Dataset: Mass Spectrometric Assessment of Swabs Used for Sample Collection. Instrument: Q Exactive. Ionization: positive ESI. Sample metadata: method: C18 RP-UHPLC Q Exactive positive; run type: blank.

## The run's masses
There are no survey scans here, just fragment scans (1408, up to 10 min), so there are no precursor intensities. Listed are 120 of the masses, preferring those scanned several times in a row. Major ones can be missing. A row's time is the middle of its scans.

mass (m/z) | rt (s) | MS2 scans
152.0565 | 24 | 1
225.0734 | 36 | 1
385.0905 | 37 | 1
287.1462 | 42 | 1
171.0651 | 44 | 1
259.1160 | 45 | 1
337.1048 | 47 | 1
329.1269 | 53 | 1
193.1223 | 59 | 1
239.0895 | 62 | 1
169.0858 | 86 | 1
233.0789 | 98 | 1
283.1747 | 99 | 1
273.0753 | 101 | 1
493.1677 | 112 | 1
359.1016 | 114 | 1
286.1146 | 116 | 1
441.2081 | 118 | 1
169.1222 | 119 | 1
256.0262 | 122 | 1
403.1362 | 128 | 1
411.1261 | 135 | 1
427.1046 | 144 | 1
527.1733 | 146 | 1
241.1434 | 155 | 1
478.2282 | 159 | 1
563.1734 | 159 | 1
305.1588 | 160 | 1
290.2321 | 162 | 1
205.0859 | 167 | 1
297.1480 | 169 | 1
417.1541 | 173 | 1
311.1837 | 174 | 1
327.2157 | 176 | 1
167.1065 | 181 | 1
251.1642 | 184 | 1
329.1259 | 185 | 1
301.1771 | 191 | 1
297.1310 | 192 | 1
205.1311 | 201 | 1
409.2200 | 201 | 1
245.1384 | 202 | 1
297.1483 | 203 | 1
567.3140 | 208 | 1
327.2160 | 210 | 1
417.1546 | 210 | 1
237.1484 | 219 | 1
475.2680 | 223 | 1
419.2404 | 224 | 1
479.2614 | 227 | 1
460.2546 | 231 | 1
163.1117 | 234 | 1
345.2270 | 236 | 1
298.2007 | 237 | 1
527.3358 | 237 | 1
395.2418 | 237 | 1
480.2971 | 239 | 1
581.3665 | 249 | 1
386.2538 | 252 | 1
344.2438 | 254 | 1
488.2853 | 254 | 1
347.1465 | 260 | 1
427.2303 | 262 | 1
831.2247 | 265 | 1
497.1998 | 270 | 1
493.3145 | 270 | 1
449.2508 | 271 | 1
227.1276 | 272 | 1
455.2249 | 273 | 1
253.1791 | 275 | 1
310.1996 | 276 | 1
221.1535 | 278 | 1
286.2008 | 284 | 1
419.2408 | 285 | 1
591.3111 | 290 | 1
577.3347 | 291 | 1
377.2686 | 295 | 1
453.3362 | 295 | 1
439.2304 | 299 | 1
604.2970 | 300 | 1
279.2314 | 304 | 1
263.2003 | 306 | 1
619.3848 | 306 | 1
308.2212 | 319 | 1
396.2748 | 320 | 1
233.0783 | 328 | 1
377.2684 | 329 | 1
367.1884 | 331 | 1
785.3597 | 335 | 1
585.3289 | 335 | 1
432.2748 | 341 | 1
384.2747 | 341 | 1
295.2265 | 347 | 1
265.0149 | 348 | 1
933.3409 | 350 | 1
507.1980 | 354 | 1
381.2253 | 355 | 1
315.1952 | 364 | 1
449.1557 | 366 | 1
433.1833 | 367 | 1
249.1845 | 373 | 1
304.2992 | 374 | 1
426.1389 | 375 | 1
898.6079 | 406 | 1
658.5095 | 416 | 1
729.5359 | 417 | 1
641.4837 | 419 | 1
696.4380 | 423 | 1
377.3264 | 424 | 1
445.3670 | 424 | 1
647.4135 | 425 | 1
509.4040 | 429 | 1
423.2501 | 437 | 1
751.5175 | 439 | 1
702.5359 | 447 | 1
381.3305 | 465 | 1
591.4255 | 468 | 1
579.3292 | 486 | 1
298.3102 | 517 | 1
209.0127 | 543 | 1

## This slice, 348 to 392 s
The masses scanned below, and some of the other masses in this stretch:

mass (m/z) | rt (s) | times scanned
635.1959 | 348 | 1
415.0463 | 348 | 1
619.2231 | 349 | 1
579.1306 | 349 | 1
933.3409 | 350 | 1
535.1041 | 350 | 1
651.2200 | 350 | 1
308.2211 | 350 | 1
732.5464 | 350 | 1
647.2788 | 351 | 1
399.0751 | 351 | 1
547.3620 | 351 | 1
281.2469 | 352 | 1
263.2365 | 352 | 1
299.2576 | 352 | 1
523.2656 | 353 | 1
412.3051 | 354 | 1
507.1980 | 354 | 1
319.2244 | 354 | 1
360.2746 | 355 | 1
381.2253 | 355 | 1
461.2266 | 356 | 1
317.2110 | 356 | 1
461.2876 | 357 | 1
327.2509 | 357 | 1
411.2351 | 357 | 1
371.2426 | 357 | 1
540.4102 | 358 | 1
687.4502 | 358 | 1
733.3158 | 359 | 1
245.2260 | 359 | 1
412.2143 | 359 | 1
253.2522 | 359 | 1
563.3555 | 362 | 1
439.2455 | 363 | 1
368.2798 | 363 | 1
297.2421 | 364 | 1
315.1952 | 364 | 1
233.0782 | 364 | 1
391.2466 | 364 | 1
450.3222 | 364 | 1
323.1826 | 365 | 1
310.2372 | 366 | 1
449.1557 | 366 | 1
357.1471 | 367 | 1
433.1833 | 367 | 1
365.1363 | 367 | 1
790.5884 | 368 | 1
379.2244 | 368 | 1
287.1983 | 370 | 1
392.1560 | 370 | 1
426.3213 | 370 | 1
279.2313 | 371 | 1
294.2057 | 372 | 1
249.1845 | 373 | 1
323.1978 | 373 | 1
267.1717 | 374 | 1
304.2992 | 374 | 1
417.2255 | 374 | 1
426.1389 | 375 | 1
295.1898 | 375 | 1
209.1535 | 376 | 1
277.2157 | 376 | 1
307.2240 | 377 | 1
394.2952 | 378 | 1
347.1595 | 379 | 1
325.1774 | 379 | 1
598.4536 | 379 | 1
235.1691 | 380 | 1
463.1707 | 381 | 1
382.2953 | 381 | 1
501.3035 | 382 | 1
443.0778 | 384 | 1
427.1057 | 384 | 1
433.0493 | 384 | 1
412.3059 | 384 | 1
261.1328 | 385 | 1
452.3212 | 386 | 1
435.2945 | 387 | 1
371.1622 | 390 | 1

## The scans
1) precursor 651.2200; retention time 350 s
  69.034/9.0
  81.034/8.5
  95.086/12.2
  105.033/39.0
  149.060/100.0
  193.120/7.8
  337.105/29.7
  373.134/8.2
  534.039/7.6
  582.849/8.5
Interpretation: Best ion formula, uncertain: C36H36NaO10+.
Assigned peaks: 69.034: C4H5O+; 81.034: C5H5O+; 95.086: C7H11+; 105.033: C7H5O+; 149.060: C9H9O2+; 193.120: C10H18NaO2+; 337.105: C18H18NaO5+

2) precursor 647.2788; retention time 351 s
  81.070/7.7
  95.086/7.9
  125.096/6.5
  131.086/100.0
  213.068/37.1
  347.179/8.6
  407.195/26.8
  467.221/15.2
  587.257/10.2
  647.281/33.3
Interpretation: Neutral losses: C2H4O2 to 587.257. Fragments with one fitting formula: 131.086 C10H11+, 95.086 C7H11+, 81.070 C6H9+.

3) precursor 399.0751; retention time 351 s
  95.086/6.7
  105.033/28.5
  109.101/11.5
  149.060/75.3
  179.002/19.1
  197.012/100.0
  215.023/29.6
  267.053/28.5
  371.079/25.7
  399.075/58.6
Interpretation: Ranked ion formulas (unconfirmed): C18H15N4O5S+, score 0.43. Fragments with one fitting formula: 109.101 C8H13+, 95.086 C7H11+.

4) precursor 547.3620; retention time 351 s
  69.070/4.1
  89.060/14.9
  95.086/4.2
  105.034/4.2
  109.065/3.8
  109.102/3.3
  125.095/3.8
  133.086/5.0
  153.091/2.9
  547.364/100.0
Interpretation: Fragments with one fitting formula: 109.102 C8H13+, 109.065 C7H9O+, 95.086 C7H11+, 89.060 C4H9O2+, 69.070 C5H9+.

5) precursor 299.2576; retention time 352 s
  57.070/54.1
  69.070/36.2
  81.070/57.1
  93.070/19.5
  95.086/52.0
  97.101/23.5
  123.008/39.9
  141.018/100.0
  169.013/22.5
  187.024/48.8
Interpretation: Ion formula C18H35O3+; adduct and structure open.
Assigned peaks: 57.070: C4H9+; 69.070: C5H9+; 81.070: C6H9+; 93.070: C7H9+; 95.086: C7H11+; 97.101: C7H13+

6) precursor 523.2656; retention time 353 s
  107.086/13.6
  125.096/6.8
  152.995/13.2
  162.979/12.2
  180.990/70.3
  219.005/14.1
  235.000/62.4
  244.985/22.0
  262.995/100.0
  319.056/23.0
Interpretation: Best ion formula, uncertain: C24H44O10P+.
Assigned peaks: 107.086: C8H11+; 152.995: C3H6O5P+; 162.979: C4H4O5P+; 180.990: C4H6O6P+; 219.005: C7H8O6P+; 235.000: C7H8O7P+; 244.985: C8H6O7P+; 262.995: C8H8O8P+
Possible structures for C24H43O10P [M+H]+ (probability): CCCCOC(=O)CC(C(=O)OCCCC)P(=O)(O)C(CC(=O)OCCCC)C(=O)OCCCC (in silico): 22%; other: 78%

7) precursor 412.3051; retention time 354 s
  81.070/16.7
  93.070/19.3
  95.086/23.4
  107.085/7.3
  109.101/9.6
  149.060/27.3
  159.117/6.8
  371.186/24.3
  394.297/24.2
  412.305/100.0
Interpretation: Ion formula C23H42NO5+; adduct and structure open.
Assigned peaks: 81.070: C6H9+; 93.070: C7H9+; 95.086: C7H11+; 107.085: C8H11+; 109.101: C8H13+; 149.060: C9H9O2+; 159.117: C12H15+; 394.297: C23H40NO4+ (H2O lost); 412.305: C23H42NO5+ precursor

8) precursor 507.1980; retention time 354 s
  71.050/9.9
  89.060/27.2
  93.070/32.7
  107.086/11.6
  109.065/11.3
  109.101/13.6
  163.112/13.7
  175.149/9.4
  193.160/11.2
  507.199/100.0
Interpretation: Best ion formula, uncertain: C27H32NaO8+. Another ion of the same compound would help confirm this.
Assigned peaks: 71.050: C4H7O+; 93.070: C7H9+; 107.086: C8H11+; 109.065: C7H9O+; 109.101: C8H13+; 163.112: C11H15O+; 175.149: C13H19+; 193.160: C13H21O+; 507.199: C27H32NaO8+ precursor

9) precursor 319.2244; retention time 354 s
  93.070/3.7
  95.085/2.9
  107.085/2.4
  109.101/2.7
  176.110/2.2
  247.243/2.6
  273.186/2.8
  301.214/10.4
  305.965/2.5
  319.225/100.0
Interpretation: Tentatively the lipid FA 18:2;O (C18H32O3, [M+Na]+).
Assigned peaks: 93.070: C7H9+; 95.085: C7H11+; 107.085: C8H11+; 109.101: C8H13+; 301.214: C18H30NaO2+ (H2O lost); 319.225: C18H32NaO3+ precursor

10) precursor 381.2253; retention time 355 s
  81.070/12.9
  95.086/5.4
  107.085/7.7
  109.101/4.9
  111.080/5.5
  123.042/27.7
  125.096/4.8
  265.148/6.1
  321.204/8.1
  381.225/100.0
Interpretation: Neutral losses: C2H4O2 to 321.204. Fragments with one fitting formula: 111.080 C7H11O+, 109.101 C8H13+, 107.085 C8H11+, 95.086 C7H11+, 81.070 C6H9+.

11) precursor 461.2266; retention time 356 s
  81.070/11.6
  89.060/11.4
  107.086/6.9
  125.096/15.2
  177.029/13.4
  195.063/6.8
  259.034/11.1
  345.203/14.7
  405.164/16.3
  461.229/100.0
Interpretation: Best ion formula, uncertain: C20H39NaO8P+. Another ion of the same compound would help confirm this.
Assigned peaks: 81.070: C6H9+; 89.060: C4H9O2+; 107.086: C8H11+; 177.029: C4H11NaO4P+; 195.063: C8H12NaO4+; 259.034: C8H13NaO6P+; 405.164: C16H31NaO8P+ (C4H8 lost); 461.229: C20H39NaO8P+ precursor

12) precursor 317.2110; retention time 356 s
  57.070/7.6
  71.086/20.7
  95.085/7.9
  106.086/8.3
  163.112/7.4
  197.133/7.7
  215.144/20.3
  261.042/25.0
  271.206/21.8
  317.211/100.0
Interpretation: Likely formula C20H28O3 ([M+H]+, ion C20H29O3+).
Assigned peaks: 57.070: C4H9+; 71.086: C5H11+; 95.085: C7H11+; 163.112: C11H15O+ (C9H14O2 lost); 197.133: C15H17+ (C5H12O3 lost); 215.144: C15H19O+ (C5H10O2 lost); 271.206: C19H27O+ (CH2O2 lost); 317.211: C20H29O3+ precursor
Possible structures for C20H28O3 [M+H]+ (probability): Spongia-13(16),14-dien-19-oic acid, CC1(C(=O)O)CCCC2(C)C1CCC1(C)c3cocc3CCC12: 7%; 12-hydroxy-kaura-9(11),16-dien-18-oic acid, C=C1CC23CCC4C(C)(C(=O)O)CCCC4(C)C2=CC(O)C1C3: 6%; Gibberellin A12 aldehyde, C=C1CC23CC1CCC2C1(C)CCCC(C)(C(=O)O)C1C3C=O: 4%; other: 83%

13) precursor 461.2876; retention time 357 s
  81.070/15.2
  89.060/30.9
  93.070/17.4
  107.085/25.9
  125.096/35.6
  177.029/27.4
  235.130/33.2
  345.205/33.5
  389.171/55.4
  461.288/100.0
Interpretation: Fragments with one fitting formula: 107.085 C8H11+, 93.070 C7H9+, 89.060 C4H9O2+, 81.070 C6H9+.

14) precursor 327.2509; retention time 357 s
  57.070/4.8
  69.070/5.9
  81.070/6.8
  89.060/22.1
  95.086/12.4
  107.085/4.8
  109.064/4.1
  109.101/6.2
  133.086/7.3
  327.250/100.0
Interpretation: Fragments with one fitting formula: 133.086 C6H13O3+, 109.101 C8H13+, 107.085 C8H11+, 95.086 C7H11+, 89.060 C4H9O2+, 81.070 C6H9+, 69.070 C5H9+, 57.070 C4H9+.

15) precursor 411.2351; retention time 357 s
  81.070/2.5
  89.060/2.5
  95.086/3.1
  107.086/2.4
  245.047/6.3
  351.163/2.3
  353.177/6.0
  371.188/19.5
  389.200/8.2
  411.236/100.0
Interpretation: Best ion formula, uncertain: C20H36NaO7+. This scan alone may not settle the call.

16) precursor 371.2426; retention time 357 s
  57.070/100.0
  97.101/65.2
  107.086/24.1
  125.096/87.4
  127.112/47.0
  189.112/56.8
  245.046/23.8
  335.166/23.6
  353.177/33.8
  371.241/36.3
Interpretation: Best ion formula, uncertain: C20H35O6+.
Assigned peaks: 57.070: C4H9+; 97.101: C7H13+; 107.086: C8H11+; 127.112: C8H15O+; 189.112: C9H17O4+ (C11H18O2 lost); 371.241: C20H35O6+ precursor

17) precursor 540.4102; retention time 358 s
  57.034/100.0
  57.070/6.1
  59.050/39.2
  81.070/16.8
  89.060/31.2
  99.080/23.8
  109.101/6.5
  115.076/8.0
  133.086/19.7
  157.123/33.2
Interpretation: Ranked ion formulas (unconfirmed): C27H58NO9+, score 0.58. If right, neutral C27H54O9, [M+NH4]+. Assuming C27H58NO9+: fragments: 157.123 C9H17O2+, 133.086 C6H13O3+, 115.076 C6H11O2+, 109.101 C8H13+, 99.080 C6H11O+, 89.060 C4H9O2+, 81.070 C6H9+, 59.050 C3H7O+, 57.070 C4H9+, 57.034 C3H5O+.

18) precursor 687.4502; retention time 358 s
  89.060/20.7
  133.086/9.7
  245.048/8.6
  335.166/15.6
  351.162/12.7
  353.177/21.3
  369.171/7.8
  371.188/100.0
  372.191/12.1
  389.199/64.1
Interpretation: Fragments with one fitting formula: 133.086 C6H13O3+, 89.060 C4H9O2+.

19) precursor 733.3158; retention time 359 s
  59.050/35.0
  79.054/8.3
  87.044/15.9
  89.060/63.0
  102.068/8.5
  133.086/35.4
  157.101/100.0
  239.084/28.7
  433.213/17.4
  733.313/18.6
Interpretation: Fragments with one fitting formula: 157.101 C12H13+, 133.086 C6H13O3+, 89.060 C4H9O2+, 87.044 C4H7O2+, 79.054 C6H7+, 59.050 C3H7O+.

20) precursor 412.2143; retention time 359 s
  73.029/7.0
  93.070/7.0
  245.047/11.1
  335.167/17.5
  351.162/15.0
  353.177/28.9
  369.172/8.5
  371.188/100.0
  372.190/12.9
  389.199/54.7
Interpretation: Fragments with one fitting formula: 93.070 C7H9+, 73.029 C3H5O2+.

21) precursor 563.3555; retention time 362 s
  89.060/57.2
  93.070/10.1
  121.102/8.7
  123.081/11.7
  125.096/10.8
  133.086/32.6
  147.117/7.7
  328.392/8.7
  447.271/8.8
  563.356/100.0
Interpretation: Best ion formula, uncertain: C30H52NaO8+. Another ion of the same compound would help confirm this.
Assigned peaks: 93.070: C7H9+; 147.117: C11H15+; 447.271: C24H40NaO6+ (C6H12O2 lost); 563.356: C30H52NaO8+ precursor

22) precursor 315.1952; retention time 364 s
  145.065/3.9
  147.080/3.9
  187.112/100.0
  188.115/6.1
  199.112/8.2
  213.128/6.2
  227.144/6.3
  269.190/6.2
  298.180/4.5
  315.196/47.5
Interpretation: 1,4a-dimethyl-9-oxo-7-propan-2-yl-3,4,10,10a-tetrahydro-2H-phenanthrene-1-carboxylic acid, C20H26O3, [M+H]+, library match (level 2). SMILES CC(C)c1ccc2c(c1)C(=O)CC1C(C)(C(=O)O)CCCC21C.
Assigned peaks: 145.065: C10H9O+ (C10H18O2 lost); 147.080: C10H11O+ (C10H16O2 lost); 187.112: C13H15O+ (C7H12O2 lost); 199.112: C14H15O+ (C6H12O2 lost); 213.128: C15H17O+ (C5H10O2 lost); 227.144: C16H19O+ (C4H8O2 lost); 269.190: C19H25O+ (CH2O2 lost); 315.196: C20H27O3+ precursor

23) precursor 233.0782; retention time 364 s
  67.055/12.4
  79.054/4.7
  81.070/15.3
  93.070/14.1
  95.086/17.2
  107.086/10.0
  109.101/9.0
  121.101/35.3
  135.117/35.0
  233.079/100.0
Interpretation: Likely formula C11H14O4 ([M+Na]+, ion C11H14NaO4+).
Assigned peaks: 67.055: C5H7+ (C6H7NaO4 lost); 79.054: C6H7+ (C5H7NaO4 lost); 81.070: C6H9+ (C5H5NaO4 lost); 93.070: C7H9+ (C4H5NaO4 lost); 95.086: C7H11+ (C4H3NaO4 lost); 107.086: C8H11+ (C3H3NaO4 lost); 109.101: C8H13+ (C3HNaO4 lost); 233.079: C11H14NaO4+ precursor

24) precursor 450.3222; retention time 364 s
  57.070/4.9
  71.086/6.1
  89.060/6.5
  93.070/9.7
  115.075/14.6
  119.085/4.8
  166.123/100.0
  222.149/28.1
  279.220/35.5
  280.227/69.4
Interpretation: Ranked ion formulas (unconfirmed): C26H44NO5+, score 0.63. Assuming C26H44NO5+: assigned ions: 280.227 C17H30NO2+, 222.149 C13H20NO2+, 166.123 C10H16NO+, 119.085 C9H11+, 115.075 C6H11O2+, 93.070 C7H9+, 71.086 C5H11+, 57.070 C4H9+.

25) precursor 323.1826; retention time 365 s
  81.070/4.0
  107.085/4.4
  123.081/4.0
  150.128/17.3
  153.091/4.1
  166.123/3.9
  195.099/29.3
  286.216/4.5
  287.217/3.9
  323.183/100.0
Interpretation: Fragments with one fitting formula: 150.128 C10H16N+, 107.085 C8H11+, 81.070 C6H9+.

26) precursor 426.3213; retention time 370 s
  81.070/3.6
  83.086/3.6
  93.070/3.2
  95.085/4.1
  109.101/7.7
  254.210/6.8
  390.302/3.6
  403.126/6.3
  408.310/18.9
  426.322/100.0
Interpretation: Ion formula C24H44NO5+; adduct and structure open.
Assigned peaks: 81.070: C6H9+; 83.086: C6H11+; 93.070: C7H9+; 95.085: C7H11+; 109.101: C8H13+; 390.302: C24H40NO3+ (2 H2O lost); 408.310: C24H42NO4+ (H2O lost); 426.322: C24H44NO5+ precursor

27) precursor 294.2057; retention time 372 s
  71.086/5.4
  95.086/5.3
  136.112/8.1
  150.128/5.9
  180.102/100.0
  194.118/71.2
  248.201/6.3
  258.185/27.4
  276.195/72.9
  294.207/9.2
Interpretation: Ion formula C17H28NO3+; adduct and structure open.
Assigned peaks: 71.086: C5H11+; 95.086: C7H11+ (C10H17NO3 lost); 136.112: C9H14N+ (C8H14O3 lost); 150.128: C10H16N+ (C7H12O3 lost); 180.102: C10H14NO2+ (C7H14O lost); 194.118: C11H16NO2+ (C6H12O lost); 248.201: C16H26NO+ (CH2O2 lost); 258.185: C17H24NO+ (2 H2O lost); 276.195: C17H26NO2+ (H2O lost); 294.207: C17H28NO3+ precursor

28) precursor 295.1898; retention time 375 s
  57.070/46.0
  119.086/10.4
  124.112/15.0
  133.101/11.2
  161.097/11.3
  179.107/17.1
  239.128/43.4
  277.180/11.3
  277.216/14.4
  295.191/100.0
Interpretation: Likely formula C17H26O4 ([M+H]+, ion C17H27O4+).
Assigned peaks: 57.070: C4H9+; 119.086: C9H11+ (C8H16O4 lost); 133.101: C10H13+ (C7H14O4 lost); 161.097: C11H13O+ (C6H14O3 lost); 179.107: C11H15O2+ (C6H12O2 lost); 239.128: C13H19O4+ (C4H8 lost); 277.180: C17H25O3+ (H2O lost); 295.191: C17H27O4+ precursor
Possible structures for C17H26O4 [M+H]+ (probability): CC(C)COC(=O)C1C2CC3C1OC(=O)C3(C)C2C(C)C: 5%; CC(C)COC(=O)C1C2CC3C(C(=O)OC31C)C2C(C)C: 4%; CC(C)CC12CCC3C(C)CCC4CC(=O)OC(O1)C43O2: 4%; other: 87%

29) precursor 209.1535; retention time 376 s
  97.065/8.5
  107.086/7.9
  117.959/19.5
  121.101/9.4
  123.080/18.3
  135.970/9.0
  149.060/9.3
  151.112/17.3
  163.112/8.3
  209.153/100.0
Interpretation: Ion formula C13H21O2+; adduct and structure open.
Assigned peaks: 97.065: C6H9O+ (C7H12O lost); 107.086: C8H11+ (C5H10O2 lost); 151.112: C10H15O+ (C3H6O lost); 163.112: C11H15O+ (C2H6O lost); 209.153: C13H21O2+ precursor

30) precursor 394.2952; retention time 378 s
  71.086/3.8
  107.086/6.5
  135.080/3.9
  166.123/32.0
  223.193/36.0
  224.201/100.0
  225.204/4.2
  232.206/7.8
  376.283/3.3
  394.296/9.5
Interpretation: Best ion formula, uncertain: C23H40NO4+.
Assigned peaks: 107.086: C8H11+; 166.123: C10H16NO+; 224.201: C14H26NO+ (C9H14O3 lost); 232.206: C16H26N+ (C7H14O4 lost); 394.296: C23H40NO4+ precursor

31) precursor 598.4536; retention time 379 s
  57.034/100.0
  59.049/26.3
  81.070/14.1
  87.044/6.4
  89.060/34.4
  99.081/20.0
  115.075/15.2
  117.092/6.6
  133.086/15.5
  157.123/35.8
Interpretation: Likely formula C30H60O10 ([M+NH4]+, ion C30H64NO10+).
Assigned peaks: 57.034: C3H5O+; 59.049: C3H7O+; 81.070: C6H9+; 87.044: C4H7O2+; 89.060: C4H9O2+; 99.081: C6H11O+; 115.075: C6H11O2+; 117.092: C6H13O2+; 133.086: C6H13O3+; 157.123: C9H17O2+
Possible structures for C30H60O10 [M+NH4]+ (probability): C=CCOCC(C)OCC(C)OCC(C)OCC(C)OCC(C)OCC(C)OCC(C)OCC(C)OCC(C)O (in silico): 7%; C=CCOC(C)COC(C)COC(C)COC(C)COC(C)COC(C)COC(C)COC(C)COC(C)CO (in silico): 4%; other: 89%

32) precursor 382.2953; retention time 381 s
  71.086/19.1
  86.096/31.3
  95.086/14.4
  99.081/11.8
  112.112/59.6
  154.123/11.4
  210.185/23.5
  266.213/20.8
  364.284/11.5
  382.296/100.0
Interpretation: Ion formula C22H40NO4+; adduct and structure open.
Assigned peaks: 71.086: C5H11+; 86.096: C5H12N+; 95.086: C7H11+; 99.081: C6H11O+; 112.112: C7H14N+; 154.123: C9H16NO+; 210.185: C13H24NO+ (C9H16O3 lost); 266.213: C16H28NO2+ (C6H12O2 lost); 364.284: C22H38NO3+ (H2O lost); 382.296: C22H40NO4+ precursor

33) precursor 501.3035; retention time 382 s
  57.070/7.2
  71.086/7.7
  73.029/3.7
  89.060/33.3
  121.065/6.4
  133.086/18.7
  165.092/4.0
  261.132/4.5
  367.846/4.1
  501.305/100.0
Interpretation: Ranked ion formulas (unconfirmed): C24H46NaO9+, score 0.26. Fragments with one fitting formula: 165.092 C10H13O2+, 133.086 C6H13O3+, 121.065 C8H9O+, 89.060 C4H9O2+, 73.029 C3H5O2+, 71.086 C5H11+, 57.070 C4H9+.

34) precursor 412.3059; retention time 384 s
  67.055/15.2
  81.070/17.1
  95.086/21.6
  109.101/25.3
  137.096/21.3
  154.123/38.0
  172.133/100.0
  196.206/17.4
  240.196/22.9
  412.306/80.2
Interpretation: Formula only (level 4): ion C23H42NO5+; adduct uncertain.
Assigned peaks: 67.055: C5H7+; 81.070: C6H9+; 95.086: C7H11+; 109.101: C8H13+; 137.096: C9H13O+; 154.123: C9H16NO+; 172.133: C9H18NO2+; 196.206: C13H26N+; 240.196: C14H26NO2+ (C9H16O3 lost); 412.306: C23H42NO5+ precursor

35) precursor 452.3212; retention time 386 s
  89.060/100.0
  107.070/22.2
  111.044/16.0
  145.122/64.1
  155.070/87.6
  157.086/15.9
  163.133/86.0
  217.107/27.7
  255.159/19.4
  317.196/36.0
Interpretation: Likely Bis[2-(2-butoxyethoxy)ethyl] hexandioate, CCCCOCCOCCOC(=O)CCCCC(=O)OCCOCCOCCCC (C22H42O8, [M+NH4]+).
Assigned peaks: 89.060: C4H9O2+; 107.070: C4H11O3+; 111.044: C6H7O2+; 145.122: C8H17O2+ (*CCOCCOCCCC); 155.070: C8H11O3+; 157.086: C8H13O3+; 163.133: C8H19O3+ (*OCCOCCOCCCC); 217.107: C10H17O5+
Possible structures for C22H42O8 [M+NH4]+ (probability): Bis[2-(2-butoxyethoxy)ethyl] hexandioate, CCCCOCCOCCOC(=O)CCCCC(=O)OCCOCCOCCCC: 71%; bis[2-(2-butoxyethoxy)ethyl] 2-propylpropanedioate, CCCCOCCOCCOC(=O)C(CCC)C(=O)OCCOCCOCCCC: 3%; other: 26%

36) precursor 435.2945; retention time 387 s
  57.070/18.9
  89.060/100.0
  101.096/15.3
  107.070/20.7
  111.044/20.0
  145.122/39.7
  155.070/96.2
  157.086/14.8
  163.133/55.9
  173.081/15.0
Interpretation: Comes out with scan 35, and together they fit one molecule, C22H42O8, as [M+NH4]+ there and [M+H]+ here. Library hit: Bis[2-(2-butoxyethoxy)ethyl] hexandioate; C22H42O8; [M+H]+; CCCCOCCOCCOC(=O)CCCCC(=O)OCCOCCOCCCC. Regioisomers cannot be ruled out by MS2.
Assigned peaks: 57.070: C4H9+ (*CCCC); 89.060: C4H9O2+; 101.096: C6H13O+ (*CCOCCCC); 107.070: C4H11O3+; 111.044: C6H7O2+; 145.122: C8H17O2+ (*CCOCCOCCCC); 155.070: C8H11O3+; 157.086: C8H13O3+; 163.133: C8H19O3+ (*OCCOCCOCCCC); 173.081: C8H13O4+

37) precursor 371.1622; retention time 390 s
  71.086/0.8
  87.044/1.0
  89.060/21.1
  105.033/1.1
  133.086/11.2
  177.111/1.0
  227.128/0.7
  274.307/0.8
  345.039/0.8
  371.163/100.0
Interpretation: Fragments with one fitting formula: 133.086 C6H13O3+, 89.060 C4H9O2+.

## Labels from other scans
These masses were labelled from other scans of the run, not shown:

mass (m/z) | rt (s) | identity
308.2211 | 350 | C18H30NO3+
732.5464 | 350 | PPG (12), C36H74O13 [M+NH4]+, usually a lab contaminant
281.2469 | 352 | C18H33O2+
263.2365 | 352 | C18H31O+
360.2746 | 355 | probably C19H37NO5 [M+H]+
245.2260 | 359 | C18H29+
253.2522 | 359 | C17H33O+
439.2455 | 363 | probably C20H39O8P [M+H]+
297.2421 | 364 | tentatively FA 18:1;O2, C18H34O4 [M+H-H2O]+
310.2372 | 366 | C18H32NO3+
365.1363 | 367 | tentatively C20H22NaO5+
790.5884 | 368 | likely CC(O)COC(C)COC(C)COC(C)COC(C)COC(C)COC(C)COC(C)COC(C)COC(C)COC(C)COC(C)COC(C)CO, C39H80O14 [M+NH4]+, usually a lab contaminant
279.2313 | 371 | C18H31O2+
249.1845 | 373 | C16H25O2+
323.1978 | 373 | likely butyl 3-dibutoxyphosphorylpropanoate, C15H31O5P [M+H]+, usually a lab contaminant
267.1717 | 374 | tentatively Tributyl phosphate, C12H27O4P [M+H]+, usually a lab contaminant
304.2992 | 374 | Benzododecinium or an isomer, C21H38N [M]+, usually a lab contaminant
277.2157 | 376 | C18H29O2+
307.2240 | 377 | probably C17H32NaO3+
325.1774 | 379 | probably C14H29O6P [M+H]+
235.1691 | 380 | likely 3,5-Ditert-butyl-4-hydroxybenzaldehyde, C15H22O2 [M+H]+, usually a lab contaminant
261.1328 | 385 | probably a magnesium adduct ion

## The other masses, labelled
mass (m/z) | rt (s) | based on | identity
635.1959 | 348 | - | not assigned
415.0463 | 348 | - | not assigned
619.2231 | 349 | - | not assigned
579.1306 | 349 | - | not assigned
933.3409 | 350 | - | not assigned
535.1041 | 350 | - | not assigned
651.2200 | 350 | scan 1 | tentatively C36H36NaO10+
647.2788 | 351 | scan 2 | not assigned
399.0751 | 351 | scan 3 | not assigned
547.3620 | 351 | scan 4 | not assigned
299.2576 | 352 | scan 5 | C18H35O3+
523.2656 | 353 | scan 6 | tentatively C24H44O10P+
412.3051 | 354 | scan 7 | C23H42NO5+
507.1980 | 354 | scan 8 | tentatively C27H32NaO8+
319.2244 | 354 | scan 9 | tentatively FA 18:2;O, C18H32O3 [M+Na]+
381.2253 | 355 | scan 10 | not assigned
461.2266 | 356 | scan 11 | tentatively C20H39NaO8P+
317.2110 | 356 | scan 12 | probably C20H28O3 [M+H]+
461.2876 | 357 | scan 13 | not assigned
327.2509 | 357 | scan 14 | not assigned
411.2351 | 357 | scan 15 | tentatively C20H36NaO7+
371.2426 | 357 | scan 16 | tentatively C20H35O6+
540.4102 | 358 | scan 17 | not assigned
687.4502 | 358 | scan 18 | not assigned
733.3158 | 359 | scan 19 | not assigned
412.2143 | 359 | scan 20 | not assigned
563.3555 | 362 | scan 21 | tentatively C30H52NaO8+
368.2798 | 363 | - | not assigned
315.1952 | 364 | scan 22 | putatively 1,4a-dimethyl-9-oxo-7-propan-2-yl-3,4,10,10a-tetrahydro-2H-phenanthrene-1-carboxylic acid, C20H26O3 [M+H]+
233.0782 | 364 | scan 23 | probably C11H14O4 [M+Na]+
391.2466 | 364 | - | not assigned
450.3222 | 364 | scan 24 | not assigned
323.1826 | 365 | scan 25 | not assigned
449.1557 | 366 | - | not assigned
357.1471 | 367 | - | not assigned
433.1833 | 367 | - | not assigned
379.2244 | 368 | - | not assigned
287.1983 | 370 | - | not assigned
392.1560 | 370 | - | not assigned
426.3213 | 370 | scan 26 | C24H44NO5+
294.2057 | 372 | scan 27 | C17H28NO3+
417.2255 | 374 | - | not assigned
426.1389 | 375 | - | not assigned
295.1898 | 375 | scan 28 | probably C17H26O4 [M+H]+
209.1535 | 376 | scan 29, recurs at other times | C13H21O2+ (perhaps background, or a peak's tail)
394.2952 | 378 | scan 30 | tentatively C23H40NO4+
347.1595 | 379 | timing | probably [M+Na]+ of the molecule that gives 325.1774 (C14H29O6P)
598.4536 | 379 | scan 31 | probably C30H60O10 [M+NH4]+
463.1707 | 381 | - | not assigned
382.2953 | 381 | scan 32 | C22H40NO4+
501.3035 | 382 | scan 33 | not assigned
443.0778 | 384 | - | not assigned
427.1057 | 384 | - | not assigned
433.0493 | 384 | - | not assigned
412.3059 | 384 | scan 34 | C23H42NO5+
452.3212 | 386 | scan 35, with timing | probably [M+NH4]+ of the molecule that gives 435.2945 (putatively Bis[2-(2-butoxyethoxy)ethyl] hexandioate), usually a lab contaminant
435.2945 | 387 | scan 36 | putatively Bis[2-(2-butoxyethoxy)ethyl] hexandioate, C22H42O8 [M+H]+, usually a lab contaminant
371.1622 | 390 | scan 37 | not assigned

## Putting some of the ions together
- At 379 s, 2 masses probably come from one molecule, C14H29O6P: 325.1774 [M+H]+ and 347.1595 [M+Na]+.
- At 387 s, 2 masses probably come from one molecule, putatively Bis[2-(2-butoxyethoxy)ethyl] hexandioate (C22H42O8), usually a lab contaminant: 435.2945 [M+H]+ and 452.3212 [M+NH4]+.